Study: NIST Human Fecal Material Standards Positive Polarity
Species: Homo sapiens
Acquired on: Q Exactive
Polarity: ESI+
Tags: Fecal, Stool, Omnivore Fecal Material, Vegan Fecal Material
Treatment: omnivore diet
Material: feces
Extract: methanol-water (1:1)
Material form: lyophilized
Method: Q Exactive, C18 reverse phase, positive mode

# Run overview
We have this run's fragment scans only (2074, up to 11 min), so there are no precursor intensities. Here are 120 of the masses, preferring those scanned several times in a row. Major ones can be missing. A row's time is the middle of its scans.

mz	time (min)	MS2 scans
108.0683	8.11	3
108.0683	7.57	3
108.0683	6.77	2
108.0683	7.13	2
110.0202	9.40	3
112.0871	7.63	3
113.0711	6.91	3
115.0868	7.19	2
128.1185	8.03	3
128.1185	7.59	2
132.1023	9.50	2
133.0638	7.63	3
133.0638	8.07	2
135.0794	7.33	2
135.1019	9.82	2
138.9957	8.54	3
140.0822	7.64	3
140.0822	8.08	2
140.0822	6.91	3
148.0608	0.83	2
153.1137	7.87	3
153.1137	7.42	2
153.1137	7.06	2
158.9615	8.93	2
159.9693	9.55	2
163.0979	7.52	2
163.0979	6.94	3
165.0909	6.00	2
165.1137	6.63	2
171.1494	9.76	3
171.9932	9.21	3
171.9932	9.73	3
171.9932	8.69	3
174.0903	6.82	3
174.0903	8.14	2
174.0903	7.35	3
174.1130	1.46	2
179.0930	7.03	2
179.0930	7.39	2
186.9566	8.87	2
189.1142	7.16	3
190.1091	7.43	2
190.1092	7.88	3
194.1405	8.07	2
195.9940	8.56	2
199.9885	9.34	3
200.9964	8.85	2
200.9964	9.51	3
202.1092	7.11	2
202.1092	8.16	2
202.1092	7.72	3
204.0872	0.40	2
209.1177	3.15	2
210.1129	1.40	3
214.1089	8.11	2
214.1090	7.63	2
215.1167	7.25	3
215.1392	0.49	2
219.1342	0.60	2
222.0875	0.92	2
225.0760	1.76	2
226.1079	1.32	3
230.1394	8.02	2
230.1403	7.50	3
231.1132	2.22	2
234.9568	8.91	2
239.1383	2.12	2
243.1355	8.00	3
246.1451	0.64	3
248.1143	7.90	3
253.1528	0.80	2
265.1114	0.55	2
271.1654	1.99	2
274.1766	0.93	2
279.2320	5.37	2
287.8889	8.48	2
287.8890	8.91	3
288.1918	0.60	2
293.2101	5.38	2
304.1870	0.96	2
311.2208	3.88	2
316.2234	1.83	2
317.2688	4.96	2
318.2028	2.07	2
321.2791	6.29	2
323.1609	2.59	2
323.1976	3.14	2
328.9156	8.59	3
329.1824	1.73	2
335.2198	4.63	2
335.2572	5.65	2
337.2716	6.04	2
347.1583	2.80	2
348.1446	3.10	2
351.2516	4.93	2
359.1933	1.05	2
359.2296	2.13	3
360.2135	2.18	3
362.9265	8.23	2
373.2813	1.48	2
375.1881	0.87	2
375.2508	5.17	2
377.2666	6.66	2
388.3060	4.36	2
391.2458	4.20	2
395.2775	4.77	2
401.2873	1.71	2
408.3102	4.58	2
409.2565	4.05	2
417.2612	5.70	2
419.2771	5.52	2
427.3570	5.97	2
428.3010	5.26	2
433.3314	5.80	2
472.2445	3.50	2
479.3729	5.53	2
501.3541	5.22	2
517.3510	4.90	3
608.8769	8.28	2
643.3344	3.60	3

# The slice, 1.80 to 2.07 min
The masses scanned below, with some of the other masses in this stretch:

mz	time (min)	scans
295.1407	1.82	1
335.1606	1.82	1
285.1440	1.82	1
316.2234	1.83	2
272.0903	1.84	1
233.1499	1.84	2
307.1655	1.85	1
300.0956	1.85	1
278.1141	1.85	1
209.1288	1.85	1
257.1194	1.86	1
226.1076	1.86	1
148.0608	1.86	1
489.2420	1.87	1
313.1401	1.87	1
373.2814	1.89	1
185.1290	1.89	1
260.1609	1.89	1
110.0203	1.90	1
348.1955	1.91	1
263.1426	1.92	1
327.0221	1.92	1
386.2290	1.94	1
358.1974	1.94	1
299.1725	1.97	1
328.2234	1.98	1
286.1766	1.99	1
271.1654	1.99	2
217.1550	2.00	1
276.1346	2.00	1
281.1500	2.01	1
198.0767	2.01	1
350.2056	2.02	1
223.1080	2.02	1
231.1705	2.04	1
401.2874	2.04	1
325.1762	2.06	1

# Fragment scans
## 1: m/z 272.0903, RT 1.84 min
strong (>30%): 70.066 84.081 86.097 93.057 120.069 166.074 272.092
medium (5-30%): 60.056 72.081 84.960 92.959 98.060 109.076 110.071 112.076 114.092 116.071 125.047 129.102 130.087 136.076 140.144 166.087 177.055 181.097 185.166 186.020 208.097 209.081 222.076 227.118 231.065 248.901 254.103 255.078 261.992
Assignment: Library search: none. Formula: undetermined. Fragments with one fitting formula: 136.076 C8H10NO+, 130.087 C6H12NO2+, 129.102 C6H13N2O+, 116.071 C5H10NO2+, 114.092 C6H12NO+, 112.076 C6H10NO+, 110.071 C5H8N3+, 109.076 C6H9N2+, 98.060 C5H8NO+, 86.097 C5H12N+, 84.081 C5H10N+, 72.081 C4H10N+, 70.066 C4H8N+.

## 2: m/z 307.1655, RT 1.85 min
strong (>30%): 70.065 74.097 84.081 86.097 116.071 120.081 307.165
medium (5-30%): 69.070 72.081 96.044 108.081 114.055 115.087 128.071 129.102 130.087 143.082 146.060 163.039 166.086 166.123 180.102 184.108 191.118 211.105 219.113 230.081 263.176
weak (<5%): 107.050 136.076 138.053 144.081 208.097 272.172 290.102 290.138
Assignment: Best ion formula, uncertain: C16H23N2O4+.
Annotated peaks: m/z 69.070 C5H9+; m/z 70.065 C4H8N+; m/z 72.081 C4H10N+; m/z 74.097 C4H12N+; m/z 84.081 C5H10N+; m/z 86.097 C5H12N+; m/z 96.044 C5H6NO+; m/z 107.050 C7H7O+; m/z 108.081 C7H10N+; m/z 114.055 C5H8NO2+; m/z 115.087 C5H11N2O+; m/z 116.071 C5H10NO2+; m/z 120.081 C8H10N+; m/z 128.071 C6H10NO2+; m/z 129.102 C6H13N2O+; m/z 130.087 C6H12NO2+; m/z 136.076 C8H10NO+; m/z 143.082 C6H11N2O2+; m/z 144.081 C10H10N+; m/z 146.060 C9H8NO+; m/z 163.039 C9H7O3+; m/z 166.086 C9H12NO2+; m/z 166.123 C10H16NO+; m/z 180.102 C10H14NO2+; m/z 191.118 C11H15N2O+; m/z 208.097 C11H14NO3+; m/z 219.113 C12H15N2O2+; m/z 230.081 C13H12NO3+; m/z 263.176 C15H23N2O2+; m/z 290.138 C16H20NO4+; m/z 307.165 precursor

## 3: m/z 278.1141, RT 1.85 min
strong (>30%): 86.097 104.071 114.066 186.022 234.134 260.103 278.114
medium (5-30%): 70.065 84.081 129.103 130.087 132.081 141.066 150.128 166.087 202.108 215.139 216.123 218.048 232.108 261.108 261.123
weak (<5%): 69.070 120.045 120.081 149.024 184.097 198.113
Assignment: Ion formula C13H16N3O4+; adduct and structure open.
Annotated peaks: m/z 69.070 C5H9+; m/z 70.065 C4H8N+; m/z 84.081 C5H10N+; m/z 86.097 C5H12N+; m/z 104.071 C4H10NO2+; m/z 114.066 C4H8N3O+; m/z 120.045 C7H6NO+; m/z 120.081 C8H10N+; m/z 130.087 C6H12NO2+; m/z 132.081 C9H10N+; m/z 141.066 C6H9N2O2+; m/z 150.128 C10H16N+; m/z 166.087 C9H12NO2+; m/z 232.108 C12H14N3O2+; m/z 260.103 C13H14N3O3+; m/z 278.114 precursor

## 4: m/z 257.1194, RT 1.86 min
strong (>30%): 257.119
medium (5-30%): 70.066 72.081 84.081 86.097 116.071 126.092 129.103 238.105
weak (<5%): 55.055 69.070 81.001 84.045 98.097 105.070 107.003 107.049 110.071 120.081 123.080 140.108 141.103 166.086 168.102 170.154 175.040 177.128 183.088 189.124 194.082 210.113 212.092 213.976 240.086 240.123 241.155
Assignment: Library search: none. Formula: undetermined. Fragments with one fitting formula: 110.071 C5H8N3+, 107.049 C7H7O+, 105.070 C8H9+, 69.070 C5H9+, 55.055 C4H7+.

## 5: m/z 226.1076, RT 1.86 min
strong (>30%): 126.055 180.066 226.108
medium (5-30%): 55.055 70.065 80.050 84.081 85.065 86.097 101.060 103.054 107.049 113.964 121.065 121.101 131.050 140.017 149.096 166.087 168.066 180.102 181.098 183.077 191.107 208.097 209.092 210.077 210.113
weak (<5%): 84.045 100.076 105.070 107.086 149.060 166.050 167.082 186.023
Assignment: Ion formula C11H16NO4+; adduct and structure open.
Annotated peaks: m/z 55.055 C4H7+; m/z 70.065 C4H8N+; m/z 80.050 C5H6N+; m/z 84.045 C4H6NO+; m/z 84.081 C5H10N+; m/z 85.065 C5H9O+; m/z 86.097 C5H12N+; m/z 100.076 C5H10NO+; m/z 101.060 C5H9O2+; m/z 103.054 C8H7+; m/z 105.070 C8H9+; m/z 107.049 C7H7O+; m/z 107.086 C8H11+; m/z 121.065 C8H9O+; m/z 121.101 C9H13+; m/z 126.055 C6H8NO2+; m/z 131.050 C9H7O+; m/z 149.060 C9H9O2+; m/z 149.096 C10H13O+; m/z 166.050 C8H8NO3+; m/z 166.087 C9H12NO2+; m/z 168.066 C8H10NO3+; m/z 180.066 C9H10NO3+; m/z 180.102 C10H14NO2+; m/z 208.097 C11H14NO3+; m/z 210.077 C10H12NO4+; m/z 226.108 precursor

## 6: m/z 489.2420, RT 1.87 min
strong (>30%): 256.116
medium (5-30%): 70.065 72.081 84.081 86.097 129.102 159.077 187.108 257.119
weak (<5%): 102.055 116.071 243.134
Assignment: Best ion formula, uncertain: C20H38N2NaO10+. Another ion of the same compound would help confirm this.
Annotated peaks: m/z 70.065 C4H8N+; m/z 72.081 C4H10N+; m/z 84.081 C5H10N+; m/z 86.097 C5H12N+; m/z 129.102 C6H13N2O+; m/z 159.077 C6H11N2O3+; m/z 187.108 C8H15N2O3+; m/z 243.134 C11H19N2O4+; m/z 256.116 C10H19NNaO5+

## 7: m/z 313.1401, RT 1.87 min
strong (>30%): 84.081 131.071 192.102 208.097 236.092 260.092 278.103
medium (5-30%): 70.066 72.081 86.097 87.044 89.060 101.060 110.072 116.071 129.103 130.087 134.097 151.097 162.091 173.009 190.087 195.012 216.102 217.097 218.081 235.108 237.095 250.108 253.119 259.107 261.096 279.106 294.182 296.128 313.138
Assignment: Ion formula C14H21N2O6+; adduct and structure open.
Annotated peaks: m/z 70.066 C4H8N+; m/z 72.081 C4H10N+; m/z 84.081 C5H10N+; m/z 86.097 C5H12N+; m/z 87.044 C4H7O2+; m/z 89.060 C4H9O2+; m/z 101.060 C5H9O2+; m/z 116.071 C5H10NO2+; m/z 129.103 C6H13N2O+; m/z 130.087 C6H12NO2+; m/z 131.071 C6H11O3+; m/z 134.097 C9H12N+; m/z 151.097 C6H15O4+; m/z 162.091 C10H12NO+; m/z 173.009 C6H5O6+; m/z 190.087 C11H12NO2+; m/z 192.102 C11H14NO2+; m/z 208.097 C11H14NO3+; m/z 216.102 C13H14NO2+; m/z 217.097 C12H13N2O2+; m/z 218.081 C12H12NO3+; m/z 235.108 C12H15N2O3+; m/z 236.092 C12H14NO4+; m/z 250.108 C13H16NO4+; m/z 253.119 C12H17N2O4+; m/z 259.107 C14H15N2O3+; m/z 260.092 C14H14NO4+; m/z 278.103 C14H16NO5+; m/z 313.138 precursor

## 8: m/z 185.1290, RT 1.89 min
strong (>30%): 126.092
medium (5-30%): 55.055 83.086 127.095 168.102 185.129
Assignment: Ion formula C9H17N2O2+; adduct and structure open.
Annotated peaks: m/z 55.055 C4H7+; m/z 83.086 C6H11+; m/z 126.092 C7H12NO+; m/z 168.102 C9H14NO2+; m/z 185.129 precursor

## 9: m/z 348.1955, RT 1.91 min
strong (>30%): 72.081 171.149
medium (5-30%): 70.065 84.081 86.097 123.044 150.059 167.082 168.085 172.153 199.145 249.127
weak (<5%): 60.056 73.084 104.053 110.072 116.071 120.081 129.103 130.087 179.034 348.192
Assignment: [M+H]+ of C15H29N3O4S; a weak lead is Val-Val-Met, CSCCC(NC(=O)C(NC(=O)C(N)C(C)C)C(C)C)C(=O)O or something close to it.
Annotated peaks: m/z 70.065 C4H8N+; m/z 72.081 C4H10N+; m/z 84.081 C5H10N+; m/z 86.097 C5H12N+; m/z 123.044 C7H7O2+; m/z 129.103 C6H13N2O+; m/z 150.059 C5H12NO2S+; m/z 167.082 C8H11N2O2+; m/z 171.149 C9H19N2O+; m/z 199.145 C10H19N2O2+; m/z 249.127 C10H21N2O3S+; m/z 348.192 precursor

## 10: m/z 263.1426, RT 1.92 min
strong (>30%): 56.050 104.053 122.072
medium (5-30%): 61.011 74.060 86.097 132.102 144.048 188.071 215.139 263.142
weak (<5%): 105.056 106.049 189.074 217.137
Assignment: Ion C11H23N2O3S+, likely [M+H]+ of C11H22N2O3S; structure open. Class: Carboxylic acids and derivatives.
Annotated peaks: m/z 56.050 C3H6N+; m/z 61.011 C2H5S+; m/z 74.060 C3H8NO+; m/z 86.097 C5H12N+; m/z 104.053 C4H10NS+; m/z 132.102 C6H14NO2+; m/z 144.048 C6H10NOS+; m/z 215.139 C10H19N2O3+; m/z 263.142 precursor

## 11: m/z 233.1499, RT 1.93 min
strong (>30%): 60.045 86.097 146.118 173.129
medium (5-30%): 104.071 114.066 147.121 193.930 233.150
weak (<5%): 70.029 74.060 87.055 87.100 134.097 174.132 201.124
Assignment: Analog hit: Ser-Ile | CCC(C)C(NC(=O)C(N)CO)C(=O)O | [M+H]+ | delta +14.0157 | +CH2. Formula C10H20N2O4, [M+H]+. Likely change: one more CH2 (methylated form or homolog). The scaffold is a hypothesis.
Annotated peaks: m/z 60.045 C2H6NO+; m/z 74.060 C3H8NO+; m/z 86.097 C5H12N+; m/z 87.055 C3H7N2O+; m/z 146.118 C7H16NO2+; m/z 173.129 C8H17N2O2+; m/z 201.124 C9H17N2O3+; m/z 233.150 precursor

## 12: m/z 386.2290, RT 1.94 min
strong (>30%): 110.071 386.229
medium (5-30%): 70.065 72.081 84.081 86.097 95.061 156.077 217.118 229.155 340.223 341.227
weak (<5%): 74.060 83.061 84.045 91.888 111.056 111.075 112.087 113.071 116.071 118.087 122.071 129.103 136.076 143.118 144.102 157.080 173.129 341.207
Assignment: Best ion formula, uncertain: C18H32N3O6+.
Annotated peaks: m/z 70.065 C4H8N+; m/z 72.081 C4H10N+; m/z 83.061 C4H7N2+; m/z 84.045 C4H6NO+; m/z 84.081 C5H10N+; m/z 86.097 C5H12N+; m/z 95.061 C5H7N2+; m/z 110.071 C5H8N3+; m/z 112.087 C5H10N3+; m/z 113.071 C5H9N2O+; m/z 116.071 C5H10NO2+; m/z 122.071 C6H8N3+; m/z 129.103 C6H13N2O+; m/z 136.076 C8H10NO+; m/z 143.118 C7H15N2O+; m/z 156.077 C6H10N3O2+; m/z 173.129 C8H17N2O2+; m/z 217.118 C9H17N2O4+; m/z 229.155 C11H21N2O3+; m/z 340.223 C17H30N3O4+; m/z 386.229 precursor

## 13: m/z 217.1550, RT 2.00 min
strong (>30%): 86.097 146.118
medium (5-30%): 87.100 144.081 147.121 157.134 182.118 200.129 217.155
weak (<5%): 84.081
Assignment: Ion C10H21N2O3+, likely [M+H]+ of C10H20N2O3; structure open. Class: Carboxylic acids and derivatives.
Annotated peaks: m/z 86.097 C5H12N+; m/z 146.118 C7H16NO2+; m/z 157.134 C8H17N2O+; m/z 182.118 C10H16NO2+; m/z 200.129 C10H18NO3+; m/z 217.155 precursor

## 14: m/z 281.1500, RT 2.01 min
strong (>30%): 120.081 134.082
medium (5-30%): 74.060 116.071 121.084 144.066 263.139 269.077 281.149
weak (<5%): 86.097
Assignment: Ion C14H21N2O4+, likely [M+H]+ of C14H20N2O4; structure open. Class: Carboxylic acids and derivatives.
Chance of each structure for C14H20N2O4 [M+H]+: COC(=O)C(NC(=O)C(N)Cc1ccccc1)C(C)O (in silico) 0.21; other 0.79
Annotated peaks: m/z 74.060 C3H8NO+; m/z 116.071 C5H10NO2+; m/z 120.081 C8H10N+; m/z 134.082 C5H12NO3+; m/z 144.066 C6H10NO3+; m/z 263.139 C14H19N2O3+; m/z 281.149 precursor

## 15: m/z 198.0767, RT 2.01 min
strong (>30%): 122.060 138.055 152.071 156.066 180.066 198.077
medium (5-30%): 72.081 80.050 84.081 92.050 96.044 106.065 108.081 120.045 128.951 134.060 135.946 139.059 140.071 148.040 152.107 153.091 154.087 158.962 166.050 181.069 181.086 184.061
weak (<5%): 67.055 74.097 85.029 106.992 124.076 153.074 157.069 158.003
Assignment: Best ion formula, uncertain: C9H12NO4+. Possibly formed in the source.
Annotated peaks: m/z 67.055 C5H7+; m/z 80.050 C5H6N+; m/z 84.081 C5H10N+; m/z 92.050 C6H6N+; m/z 96.044 C5H6NO+; m/z 106.065 C7H8N+; m/z 108.081 C7H10N+; m/z 120.045 C7H6NO+; m/z 122.060 C7H8NO+; m/z 124.076 C7H10NO+; m/z 134.060 C8H8NO+; m/z 138.055 C7H8NO2+; m/z 140.071 C7H10NO2+; m/z 148.040 C8H6NO2+; m/z 152.071 C8H10NO2+; m/z 154.087 C8H12NO2+; m/z 156.066 C7H10NO3+; m/z 166.050 C8H8NO3+; m/z 180.066 C9H10NO3+; m/z 184.061 C8H10NO4+; m/z 198.077 precursor

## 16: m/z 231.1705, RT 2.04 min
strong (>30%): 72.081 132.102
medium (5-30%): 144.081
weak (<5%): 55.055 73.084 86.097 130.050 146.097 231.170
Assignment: Ion C11H23N2O3+, likely [M+H]+ of C11H22N2O3; structure open. Class: Carboxylic acids and derivatives.
Chance of each structure for C11H22N2O3 [M+H]+: Valylleucine, CC(C)CC(NC(=O)C(N)C(C)C)C(=O)O 0.08; ValylIsoleucine, CCC(C)C(NC(=O)C(N)C(C)C)C(=O)O 0.05; other 0.87
Annotated peaks: m/z 55.055 C4H7+; m/z 72.081 C4H10N+; m/z 86.097 C5H12N+; m/z 132.102 C6H14NO2+; m/z 231.170 precursor

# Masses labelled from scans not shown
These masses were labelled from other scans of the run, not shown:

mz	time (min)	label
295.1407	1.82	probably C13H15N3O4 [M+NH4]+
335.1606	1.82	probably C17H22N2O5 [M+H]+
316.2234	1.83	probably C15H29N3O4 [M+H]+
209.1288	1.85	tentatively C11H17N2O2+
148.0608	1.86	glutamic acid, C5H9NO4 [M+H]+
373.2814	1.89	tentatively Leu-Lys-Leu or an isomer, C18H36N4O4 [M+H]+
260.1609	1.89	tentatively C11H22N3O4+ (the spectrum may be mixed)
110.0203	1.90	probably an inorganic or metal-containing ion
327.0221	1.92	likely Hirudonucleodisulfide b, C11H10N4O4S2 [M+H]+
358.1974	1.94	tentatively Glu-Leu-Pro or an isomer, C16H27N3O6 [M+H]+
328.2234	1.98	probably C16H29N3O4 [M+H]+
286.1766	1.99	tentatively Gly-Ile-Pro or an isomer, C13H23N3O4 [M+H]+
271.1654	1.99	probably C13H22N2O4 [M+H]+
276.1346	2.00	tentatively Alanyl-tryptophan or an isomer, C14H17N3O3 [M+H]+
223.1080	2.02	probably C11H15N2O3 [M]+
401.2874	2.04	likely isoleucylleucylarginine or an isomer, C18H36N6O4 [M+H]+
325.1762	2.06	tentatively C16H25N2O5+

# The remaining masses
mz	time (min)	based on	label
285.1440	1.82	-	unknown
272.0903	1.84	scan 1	unknown
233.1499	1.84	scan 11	probably C10H20N2O4 [M+H]+
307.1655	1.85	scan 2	tentatively C16H23N2O4+
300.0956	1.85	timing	probably [M+Na]+ of the molecule that gives 295.1407 (C13H15N3O4)
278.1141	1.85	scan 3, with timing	probably [M+H]+ of the molecule that gives 295.1407 (C13H15N3O4)
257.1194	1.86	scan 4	unknown
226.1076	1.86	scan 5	C11H16NO4+
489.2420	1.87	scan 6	tentatively C20H38N2NaO10+
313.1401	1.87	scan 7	C14H21N2O6+
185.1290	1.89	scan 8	C9H17N2O2+
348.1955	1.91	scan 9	tentatively Val-Val-Met or an isomer, C15H29N3O4S [M+H]+
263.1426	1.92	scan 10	probably C11H22N2O3S [M+H]+
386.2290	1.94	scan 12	tentatively C18H32N3O6+
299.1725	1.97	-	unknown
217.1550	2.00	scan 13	probably C10H20N2O3 [M+H]+
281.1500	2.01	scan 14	probably C14H20N2O4 [M+H]+
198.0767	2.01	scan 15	tentatively C9H12NO4+
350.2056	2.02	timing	probably [M+Na]+ of the molecule that gives 328.2234 (C16H29N3O4)
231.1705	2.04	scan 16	probably C11H22N2O3 [M+H]+

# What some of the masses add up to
- At 1.82 min, 3 masses probably come from one molecule, C13H15N3O4: 295.1407 [M+NH4]+, 278.1141 [M+H]+ and 300.0956 [M+Na]+.
- At 1.98 min, 2 masses probably come from one molecule, C16H29N3O4: 328.2234 [M+H]+ and 350.2056 [M+Na]+.